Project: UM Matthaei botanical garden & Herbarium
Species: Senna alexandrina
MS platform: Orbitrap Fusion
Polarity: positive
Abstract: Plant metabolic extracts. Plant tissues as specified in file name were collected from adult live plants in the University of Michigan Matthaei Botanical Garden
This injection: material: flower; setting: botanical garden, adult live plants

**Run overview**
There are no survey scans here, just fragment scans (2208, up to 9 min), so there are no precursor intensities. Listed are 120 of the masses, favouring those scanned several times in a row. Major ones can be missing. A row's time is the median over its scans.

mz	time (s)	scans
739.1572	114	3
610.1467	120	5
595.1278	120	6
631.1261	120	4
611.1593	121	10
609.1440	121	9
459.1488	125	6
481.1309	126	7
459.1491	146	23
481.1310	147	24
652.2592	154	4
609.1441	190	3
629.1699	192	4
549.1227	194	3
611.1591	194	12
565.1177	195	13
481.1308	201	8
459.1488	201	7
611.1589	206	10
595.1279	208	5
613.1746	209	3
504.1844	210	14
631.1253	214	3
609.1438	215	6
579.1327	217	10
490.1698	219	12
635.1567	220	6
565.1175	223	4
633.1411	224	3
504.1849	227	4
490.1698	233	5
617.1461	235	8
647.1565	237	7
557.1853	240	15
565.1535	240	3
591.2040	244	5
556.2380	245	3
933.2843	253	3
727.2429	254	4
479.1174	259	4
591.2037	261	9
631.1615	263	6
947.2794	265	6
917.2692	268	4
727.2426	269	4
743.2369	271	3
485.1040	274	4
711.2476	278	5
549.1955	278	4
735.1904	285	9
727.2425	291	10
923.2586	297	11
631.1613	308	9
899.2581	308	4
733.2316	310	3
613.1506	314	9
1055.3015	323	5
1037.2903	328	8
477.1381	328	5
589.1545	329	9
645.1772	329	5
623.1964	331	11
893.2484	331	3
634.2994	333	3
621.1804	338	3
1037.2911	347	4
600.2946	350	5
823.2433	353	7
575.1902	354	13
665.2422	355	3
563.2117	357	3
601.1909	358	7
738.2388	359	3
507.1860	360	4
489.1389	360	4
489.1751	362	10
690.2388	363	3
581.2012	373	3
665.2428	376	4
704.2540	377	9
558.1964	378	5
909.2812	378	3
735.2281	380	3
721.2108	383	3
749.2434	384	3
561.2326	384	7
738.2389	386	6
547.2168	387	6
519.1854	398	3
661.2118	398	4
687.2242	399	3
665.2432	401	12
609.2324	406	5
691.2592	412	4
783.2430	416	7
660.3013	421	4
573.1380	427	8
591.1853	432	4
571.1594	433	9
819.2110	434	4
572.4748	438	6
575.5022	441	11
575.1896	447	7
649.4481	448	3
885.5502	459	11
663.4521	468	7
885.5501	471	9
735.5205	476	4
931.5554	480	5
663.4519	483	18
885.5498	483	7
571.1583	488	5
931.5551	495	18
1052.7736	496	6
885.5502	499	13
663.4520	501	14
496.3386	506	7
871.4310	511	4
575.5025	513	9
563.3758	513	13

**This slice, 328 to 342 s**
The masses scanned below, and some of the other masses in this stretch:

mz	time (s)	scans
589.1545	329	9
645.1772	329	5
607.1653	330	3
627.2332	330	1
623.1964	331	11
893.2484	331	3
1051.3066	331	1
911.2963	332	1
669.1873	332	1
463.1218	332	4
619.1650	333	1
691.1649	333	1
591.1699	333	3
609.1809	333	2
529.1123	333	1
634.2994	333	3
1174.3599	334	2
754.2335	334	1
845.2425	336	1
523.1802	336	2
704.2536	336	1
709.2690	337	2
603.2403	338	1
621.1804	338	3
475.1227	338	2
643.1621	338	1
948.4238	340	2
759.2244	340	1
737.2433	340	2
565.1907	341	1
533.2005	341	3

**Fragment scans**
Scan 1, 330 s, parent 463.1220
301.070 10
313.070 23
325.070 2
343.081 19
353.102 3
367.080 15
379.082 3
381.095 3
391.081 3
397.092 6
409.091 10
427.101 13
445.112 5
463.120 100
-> [M+H]+, C22H22O11, COc1cc2oc(-c3ccc(O)c(O)c3)cc(=O)c2c(O)c1C1OC(CO)C(O)C(O)C1O, Swertiajaponin [level 2] Ambiguous: Isoscoparin (COc1cc(-c2cc(=O)c3c(O)c(C4OC(CO)C(O)C(O)C4O)c(O)cc3o2)ccc1O) fits too.
Assigned peaks: 301.070: C16H13O6+ | 313.070: C17H13O6+ | 343.081: C18H15O7+ | 353.102: C20H17O6+ | 367.080: C20H15O7+ | 379.082: C21H15O7+ | 391.081: C22H15O7+ | 397.092: C21H17O8+ | 409.091: C22H17O8+ | 427.101: C22H19O9+ | 445.112: C22H21O10+ | 463.120: C22H23O11+ precursor

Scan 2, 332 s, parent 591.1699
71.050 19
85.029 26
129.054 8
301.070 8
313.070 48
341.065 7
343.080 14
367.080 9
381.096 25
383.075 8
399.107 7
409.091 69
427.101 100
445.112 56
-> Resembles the [M+H]+ spectrum of a known compound (CC1OC(c2c(O)cc3oc(-c4ccc(O)cc4)cc(=O)c3c2O)C(OC2OC(C)C(O)C(O)C2O)C(O)C1=O, m/z 561.1603); the precursor differs by +CH2O. Likely C28H30O14, observed as [M+H]+. Treat the relationship as a lead only.
Assigned peaks: 71.050: C4H7O+ | 85.029: C4H5O2+ | 129.054: C6H9O3+ | 301.070: C16H13O6+ | 313.070: C17H13O6+ | 341.065: C18H13O7+ | 343.080: C18H15O7+ | 381.096: C21H17O7+ | 383.075: C20H15O8+ | 399.107: C21H19O8+ | 409.091: C22H17O8+ | 427.101: C22H19O9+ | 445.112: C22H21O10+

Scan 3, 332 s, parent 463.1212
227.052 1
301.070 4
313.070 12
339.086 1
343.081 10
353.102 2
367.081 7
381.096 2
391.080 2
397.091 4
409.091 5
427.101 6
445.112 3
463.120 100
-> C22H22O11, seen as [M+H]+. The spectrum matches Swertiajaponin, COc1cc2oc(-c3ccc(O)c(O)c3)cc(=O)c2c(O)c1C1OC(CO)C(O)C(O)C1O (MSI level 2). Could also be Isoscoparin (COc1cc(-c2cc(=O)c3c(O)c(C4OC(CO)C(O)C(O)C4O)c(O)cc3o2)ccc1O).
Assigned peaks: 301.070: C16H13O6+ | 313.070: C17H13O6+ | 343.081: C18H15O7+ | 353.102: C20H17O6+ | 367.081: C20H15O7+ | 381.096: C21H17O7+ | 391.080: C22H15O7+ | 397.091: C21H17O8+ | 409.091: C22H17O8+ | 427.101: C22H19O9+ | 445.112: C22H21O10+ | 463.120: C22H23O11+ precursor

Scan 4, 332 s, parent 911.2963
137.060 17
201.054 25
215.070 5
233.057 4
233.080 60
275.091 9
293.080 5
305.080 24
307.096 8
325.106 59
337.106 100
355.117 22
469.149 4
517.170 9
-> Best ion formula, uncertain: C36H56NaO25+. This ion alone may not settle the call.
Assigned peaks: 137.060: C8H9O2+ | 201.054: C12H9O3+ | 215.070: C13H11O3+ | 233.057: C14H10NaO2+ | 233.080: C13H13O4+ | 275.091: C15H15O5+ | 307.096: C19H15O4+ | 517.170: C24H30NaO11+

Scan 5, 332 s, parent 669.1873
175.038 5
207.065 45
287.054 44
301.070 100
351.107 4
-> Tentative formulas, best first: C30H37O15S+, score 0.23.

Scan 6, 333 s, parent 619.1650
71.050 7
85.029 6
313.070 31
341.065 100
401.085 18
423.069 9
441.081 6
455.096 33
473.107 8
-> Likely formula C29H30O15 ([M+H]+, ion C29H31O15+).
Chance of each structure for C29H30O15 [M+H]+: COC(=O)c1c(OC2OC(C)C(O)C(O)C2O)cc2cc3c(c(O)c2c1C)C(=O)C1(OC)C(=O)C=C(OC)C(O)C1(O)C3=O (in silico) 12% | something else 88%
Assigned peaks: 71.050: C4H7O+ | 85.029: C4H5O2+ | 313.070: C17H13O6+ | 341.065: C18H13O7+ | 401.085: C20H17O9+ | 423.069: C22H15O9+ | 441.081: C22H17O10+ | 455.096: C23H19O10+ | 473.107: C23H21O11+

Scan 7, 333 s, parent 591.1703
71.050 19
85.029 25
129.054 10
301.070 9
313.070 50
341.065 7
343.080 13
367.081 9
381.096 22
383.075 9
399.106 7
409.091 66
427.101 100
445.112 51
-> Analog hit: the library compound | CC1OC(c2c(O)cc3oc(-c4ccc(O)cc4)cc(=O)c3c2O)C(OC2OC(C)C(O)C(O)C2O)C(O)C1=O | [M+H]+ | delta +30.0106 | +CH2O. So [M+H]+ of C28H30O14. The scaffold is a hypothesis.
Assigned peaks: 71.050: C4H7O+ | 85.029: C4H5O2+ | 129.054: C6H9O3+ | 301.070: C16H13O6+ | 313.070: C17H13O6+ | 341.065: C18H13O7+ | 343.080: C18H15O7+ | 381.096: C21H17O7+ | 383.075: C20H15O8+ | 399.106: C21H19O8+ | 409.091: C22H17O8+ | 427.101: C22H19O9+ | 445.112: C22H21O10+

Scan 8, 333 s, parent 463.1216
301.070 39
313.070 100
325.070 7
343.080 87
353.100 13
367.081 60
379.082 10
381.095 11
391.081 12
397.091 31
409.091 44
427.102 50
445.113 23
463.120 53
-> Swertiajaponin, C22H22O11, [M+H]+, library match (level 2). SMILES c1(-c2ccc(O)c(O)c2)cc(=O)c2c(O)c(C3OC(CO)C(O)C(O)C3O)c(OC)cc2o1 Ambiguous: Isoscoparin (COc1cc(-c2cc(=O)c3c(O)c(C4OC(CO)C(O)C(O)C4O)c(O)cc3o2)ccc1O) fits too.
Assigned peaks: 301.070: C16H13O6+ | 313.070: C17H13O6+ | 343.080: C18H15O7+ | 367.081: C20H15O7+ | 379.082: C21H15O7+ | 381.095: C21H17O7+ | 391.081: C22H15O7+ | 397.091: C21H17O8+ | 409.091: C22H17O8+ | 427.102: C22H19O9+ | 445.113: C22H21O10+ | 463.120: C22H23O11+ precursor

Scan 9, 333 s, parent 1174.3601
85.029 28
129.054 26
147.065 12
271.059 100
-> [2M+NH4]+ of C27H30O14; a weak lead is Rhoifolin, CC1OC(OC2C(Oc3cc(O)c4c(=O)cc(-c5ccc(O)cc5)oc4c3)OC(CO)C(O)C2O)C(O)C(O)C1O or something close to it. Likely class: Flavonoids. This ion alone may not settle the call.
Assigned peaks: 85.029: C4H5O2+ | 129.054: C6H9O3+ | 147.065: C6H11O4+ | 271.059: C15H11O5+

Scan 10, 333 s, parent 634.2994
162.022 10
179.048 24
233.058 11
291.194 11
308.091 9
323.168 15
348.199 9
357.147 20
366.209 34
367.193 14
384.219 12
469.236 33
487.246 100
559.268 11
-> Likely formula C28H47N3O11S ([M+H]+, ion C28H48N3O11S+).
Assigned peaks: 162.022: C5H8NO3S+ | 179.048: C5H11N2O3S+ | 323.168: C18H27O3S+ | 348.199: C20H30NO2S+ | 357.147: C16H25N2O5S+ | 366.209: C20H32NO3S+ | 384.219: C20H34NO4S+ | 559.268: C26H43N2O9S+

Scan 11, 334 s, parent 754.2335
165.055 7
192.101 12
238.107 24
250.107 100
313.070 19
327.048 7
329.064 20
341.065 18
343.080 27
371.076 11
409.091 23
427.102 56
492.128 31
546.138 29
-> Best ion formula, uncertain: C37H40NO16+.
Assigned peaks: 165.055: C9H9O3+ | 192.101: C11H14NO2+ | 238.107: C12H16NO4+ | 250.107: C13H16NO4+ | 313.070: C17H13O6+ | 329.064: C17H13O7+ | 341.065: C18H13O7+ | 343.080: C18H15O7+ | 371.076: C19H15O8+ | 409.091: C22H17O8+ | 427.102: C22H19O9+ | 492.128: C26H22NO9+ | 546.138: C29H24NO10+

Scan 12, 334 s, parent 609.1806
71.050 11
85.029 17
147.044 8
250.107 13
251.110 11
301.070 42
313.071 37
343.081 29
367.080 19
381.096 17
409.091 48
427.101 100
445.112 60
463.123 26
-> [M+H]+ of C28H32O15; a weak lead is COc1cc2oc(-c3ccc(O)c(O)c3)cc(=O)c2c(O)c1C1OC(CO)C(O)C(O)C1OC1OC(C)C(O)C(O)C1O or something close to it.
Assigned peaks: 71.050: C4H7O+ | 85.029: C4H5O2+ | 147.044: C9H7O2+ | 301.070: C16H13O6+ | 313.071: C17H13O6+ | 343.081: C18H15O7+ | 367.080: C20H15O7+ | 381.096: C21H17O7+ | 427.101: C22H19O9+ | 445.112: C22H21O10+ | 463.123: C22H23O11+

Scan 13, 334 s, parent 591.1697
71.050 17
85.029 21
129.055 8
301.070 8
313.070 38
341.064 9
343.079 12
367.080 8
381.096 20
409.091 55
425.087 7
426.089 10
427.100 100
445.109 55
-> Likely formula C28H30O14 ([M+H]+, ion C28H31O14+).

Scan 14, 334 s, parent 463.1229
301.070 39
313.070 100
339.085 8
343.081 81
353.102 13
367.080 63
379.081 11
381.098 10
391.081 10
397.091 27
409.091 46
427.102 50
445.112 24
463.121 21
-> Composition C22H23O11+; not identified further.
Assigned peaks: 301.070: C16H13O6+ | 313.070: C17H13O6+ | 339.085: C19H15O6+ | 343.081: C18H15O7+ | 353.102: C20H17O6+ | 367.080: C20H15O7+ | 379.081: C21H15O7+ | 381.098: C21H17O7+ | 391.081: C22H15O7+ | 397.091: C21H17O8+ | 409.091: C22H17O8+ | 427.102: C22H19O9+ | 445.112: C22H21O10+ | 463.121: C22H23O11+ precursor

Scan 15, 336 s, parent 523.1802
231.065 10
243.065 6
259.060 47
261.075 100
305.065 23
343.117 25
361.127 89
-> Composition C25H31O12+; not identified further.
Assigned peaks: 231.065: C13H11O4+ | 243.065: C14H11O4+ | 259.060: C14H11O5+ | 261.075: C14H13O5+ | 305.065: C15H13O7+ | 343.117: C19H19O6+ | 361.127: C19H21O7+

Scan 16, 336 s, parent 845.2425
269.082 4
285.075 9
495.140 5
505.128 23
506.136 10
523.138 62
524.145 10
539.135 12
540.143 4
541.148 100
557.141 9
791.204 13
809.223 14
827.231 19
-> Losses from the precursor: H2O to 827.231, 2 H2O to 809.223.

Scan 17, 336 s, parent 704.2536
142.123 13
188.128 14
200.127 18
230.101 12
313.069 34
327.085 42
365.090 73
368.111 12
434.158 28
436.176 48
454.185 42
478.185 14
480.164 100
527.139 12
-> Low-mass fragments fit 142.123 C8H16NO+.

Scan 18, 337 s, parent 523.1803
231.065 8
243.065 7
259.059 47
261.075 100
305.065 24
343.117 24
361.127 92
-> Composition C25H31O12+; not identified further.
Assigned peaks: 231.065: C13H11O4+ | 243.065: C14H11O4+ | 259.059: C14H11O5+ | 261.075: C14H13O5+ | 305.065: C15H13O7+ | 343.117: C19H19O6+ | 361.127: C19H21O7+

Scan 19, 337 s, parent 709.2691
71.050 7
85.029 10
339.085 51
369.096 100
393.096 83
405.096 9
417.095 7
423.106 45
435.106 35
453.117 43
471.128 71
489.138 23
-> Low-mass fragments fit 85.029 C4H5O2+, 71.050 C4H7O+. Tentative formulas, best first: C28H46N4O15P+, score 0.10.

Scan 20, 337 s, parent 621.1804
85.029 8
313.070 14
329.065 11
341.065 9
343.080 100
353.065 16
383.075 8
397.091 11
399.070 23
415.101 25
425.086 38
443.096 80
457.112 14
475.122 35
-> Likely formula C29H32O15 ([M+H]+, ion C29H33O15+).
Assigned peaks: 85.029: C4H5O2+ | 313.070: C17H13O6+ | 329.065: C17H13O7+ | 341.065: C18H13O7+ | 343.080: C18H15O7+ | 353.065: C19H13O7+ | 383.075: C20H15O8+ | 397.091: C21H17O8+ | 399.070: C20H15O9+ | 415.101: C21H19O9+ | 425.086: C22H17O9+ | 443.096: C22H19O10+ | 457.112: C23H21O10+ | 475.122: C23H23O11+

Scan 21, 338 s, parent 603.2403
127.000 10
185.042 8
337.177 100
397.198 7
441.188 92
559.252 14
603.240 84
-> Likely formula C29H40O12 ([M+Na]+, ion C29H40NaO12+).
Assigned peaks: 127.000: C3H4NaO4+ | 185.042: C6H10NaO5+ | 337.177: C20H26NaO3+ | 397.198: C22H30NaO5+ | 441.188: C23H30NaO7+ | 559.252: C28H40NaO10+ | 603.240: C29H40NaO12+ precursor

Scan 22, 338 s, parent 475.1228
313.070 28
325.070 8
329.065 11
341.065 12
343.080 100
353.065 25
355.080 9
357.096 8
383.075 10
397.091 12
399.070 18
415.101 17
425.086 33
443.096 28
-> Likely formula C23H22O11 ([M+H]+, ion C23H23O11+).
Assigned peaks: 313.070: C17H13O6+ | 325.070: C18H13O6+ | 329.065: C17H13O7+ | 341.065: C18H13O7+ | 343.080: C18H15O7+ | 353.065: C19H13O7+ | 355.080: C19H15O7+ | 357.096: C19H17O7+ | 383.075: C20H15O8+ | 397.091: C21H17O8+ | 399.070: C20H15O9+ | 415.101: C21H19O9+ | 425.086: C22H17O9+ | 443.096: C22H19O10+

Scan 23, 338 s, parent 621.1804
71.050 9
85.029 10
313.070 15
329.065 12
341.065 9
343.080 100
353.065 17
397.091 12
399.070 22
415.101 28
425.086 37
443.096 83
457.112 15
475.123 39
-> Likely formula C29H32O15 ([M+H]+, ion C29H33O15+). Likely class: Flavonoids.
Assigned peaks: 71.050: C4H7O+ | 85.029: C4H5O2+ | 313.070: C17H13O6+ | 329.065: C17H13O7+ | 341.065: C18H13O7+ | 343.080: C18H15O7+ | 353.065: C19H13O7+ | 397.091: C21H17O8+ | 399.070: C20H15O9+ | 415.101: C21H19O9+ | 425.086: C22H17O9+ | 443.096: C22H19O10+ | 457.112: C23H21O10+ | 475.123: C23H23O11+

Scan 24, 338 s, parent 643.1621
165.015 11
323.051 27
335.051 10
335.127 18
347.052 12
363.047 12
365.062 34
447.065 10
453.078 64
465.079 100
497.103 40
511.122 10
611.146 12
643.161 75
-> Elutes with scan 20, and together they fit one molecule, C29H32O15, as [M+H]+ there and [M+Na]+ here. The ion is then C29H32NaO15+.
Assigned peaks: 165.015: C6H6NaO4+ | 335.051: C17H12NaO6+ | 347.052: C18H12NaO6+ | 363.047: C18H12NaO7+ | 365.062: C18H14NaO7+ | 453.078: C21H18NaO10+ | 465.079: C22H18NaO10+ | 511.122: C24H24NaO11+ | 643.161: C29H32NaO15+ precursor

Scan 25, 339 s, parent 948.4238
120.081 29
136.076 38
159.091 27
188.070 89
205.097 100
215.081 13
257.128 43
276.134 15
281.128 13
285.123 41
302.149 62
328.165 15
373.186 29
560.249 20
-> Likely formula C49H57N9O11 ([M+H]+, ion C49H58N9O11+).
Assigned peaks: 120.081: C8H10N+ | 136.076: C8H10NO+ | 159.091: C10H11N2+ | 188.070: C11H10NO2+ | 205.097: C11H13N2O2+ | 215.081: C12H11N2O2+ | 257.128: C15H17N2O2+ | 276.134: C14H18N3O3+ | 281.128: C17H17N2O2+ | 285.123: C16H17N2O3+

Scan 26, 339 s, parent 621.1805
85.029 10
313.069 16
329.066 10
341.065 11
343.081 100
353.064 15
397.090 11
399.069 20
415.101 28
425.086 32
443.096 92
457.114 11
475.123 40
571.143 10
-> Likely formula C29H32O15 ([M+H]+, ion C29H33O15+).
Assigned peaks: 85.029: C4H5O2+ | 313.069: C17H13O6+ | 329.066: C17H13O7+ | 341.065: C18H13O7+ | 343.081: C18H15O7+ | 353.064: C19H13O7+ | 415.101: C21H19O9+ | 425.086: C22H17O9+ | 443.096: C22H19O10+ | 457.114: C23H21O10+ | 475.123: C23H23O11+ | 571.143: C28H27O13+

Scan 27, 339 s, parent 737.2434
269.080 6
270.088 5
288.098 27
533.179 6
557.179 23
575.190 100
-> Losses from the precursor: C6H10O5 to 575.190, C6H12O6 to 557.179. Tentative formulas, best first: C38H41O15+, score 0.69. If right, neutral C38H40O15, [M+H]+. Under C38H41O15+: fragment formulas: 575.190 C32H31O10+, 557.179 C32H29O9+, 533.179 C30H29O9+, 269.080 C16H13O4+.

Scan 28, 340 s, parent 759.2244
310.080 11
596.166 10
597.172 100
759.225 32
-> Losses from the precursor: C6H10O5 to 597.172. Tentative formulas, best first: C38H40NaO15+, score 0.29; C27H45N4O17P2+, score 0.12.

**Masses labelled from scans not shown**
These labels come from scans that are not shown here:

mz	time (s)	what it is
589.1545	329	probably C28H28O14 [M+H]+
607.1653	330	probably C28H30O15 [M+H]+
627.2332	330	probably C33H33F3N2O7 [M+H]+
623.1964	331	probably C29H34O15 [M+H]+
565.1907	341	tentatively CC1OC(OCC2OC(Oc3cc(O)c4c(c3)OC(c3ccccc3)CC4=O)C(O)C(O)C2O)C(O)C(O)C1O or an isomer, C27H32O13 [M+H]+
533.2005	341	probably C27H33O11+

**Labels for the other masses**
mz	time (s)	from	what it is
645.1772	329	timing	probably [M+Na]+ of the molecule that gives 623.1964 (C29H34O15)
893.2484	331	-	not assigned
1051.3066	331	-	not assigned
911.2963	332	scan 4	tentatively C36H56NaO25+
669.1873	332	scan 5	not assigned
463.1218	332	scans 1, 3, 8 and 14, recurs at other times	putatively Swertiajaponin or an isomer, C22H22O11 [M+H]+ (perhaps background, or a peak's tail)
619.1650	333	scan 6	probably C29H30O15 [M+H]+
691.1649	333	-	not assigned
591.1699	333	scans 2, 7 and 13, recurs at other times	probably C28H30O14 [M+H]+ (perhaps background, or a peak's tail)
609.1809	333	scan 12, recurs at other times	tentatively COc1cc2oc(-c3ccc(O)c(O)c3)cc(=O)c2c(O)c1C1OC(CO)C(O)C(O)C1OC1OC(C)C(O)C(O)C1O or an isomer, C28H32O15 [M+H]+ (perhaps background, or a peak's tail)
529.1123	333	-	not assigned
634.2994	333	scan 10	probably C28H47N3O11S [M+H]+
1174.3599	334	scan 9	tentatively Rhoifolin or an isomer, C27H30O14 [2M+NH4]+
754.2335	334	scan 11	tentatively C37H40NO16+
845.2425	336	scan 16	not assigned
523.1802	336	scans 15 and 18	C25H31O12+
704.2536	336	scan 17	not assigned
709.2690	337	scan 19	not assigned
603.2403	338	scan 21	probably C29H40O12 [M+Na]+
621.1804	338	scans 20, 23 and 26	probably C29H32O15 [M+H]+
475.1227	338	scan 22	probably C23H22O11 [M+H]+
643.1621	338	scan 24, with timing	probably [M+Na]+ of the molecule that gives 621.1804 (C29H32O15)
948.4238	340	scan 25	probably C49H57N9O11 [M+H]+
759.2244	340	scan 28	not assigned
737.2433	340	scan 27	not assigned

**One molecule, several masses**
- At 331 s, 2 masses probably come from one molecule, C29H34O15: 623.1964 [M+H]+ and 645.1772 [M+Na]+.
- At 338 s, 2 masses probably come from one molecule, C29H32O15: 621.1804 [M+H]+ and 643.1621 [M+Na]+.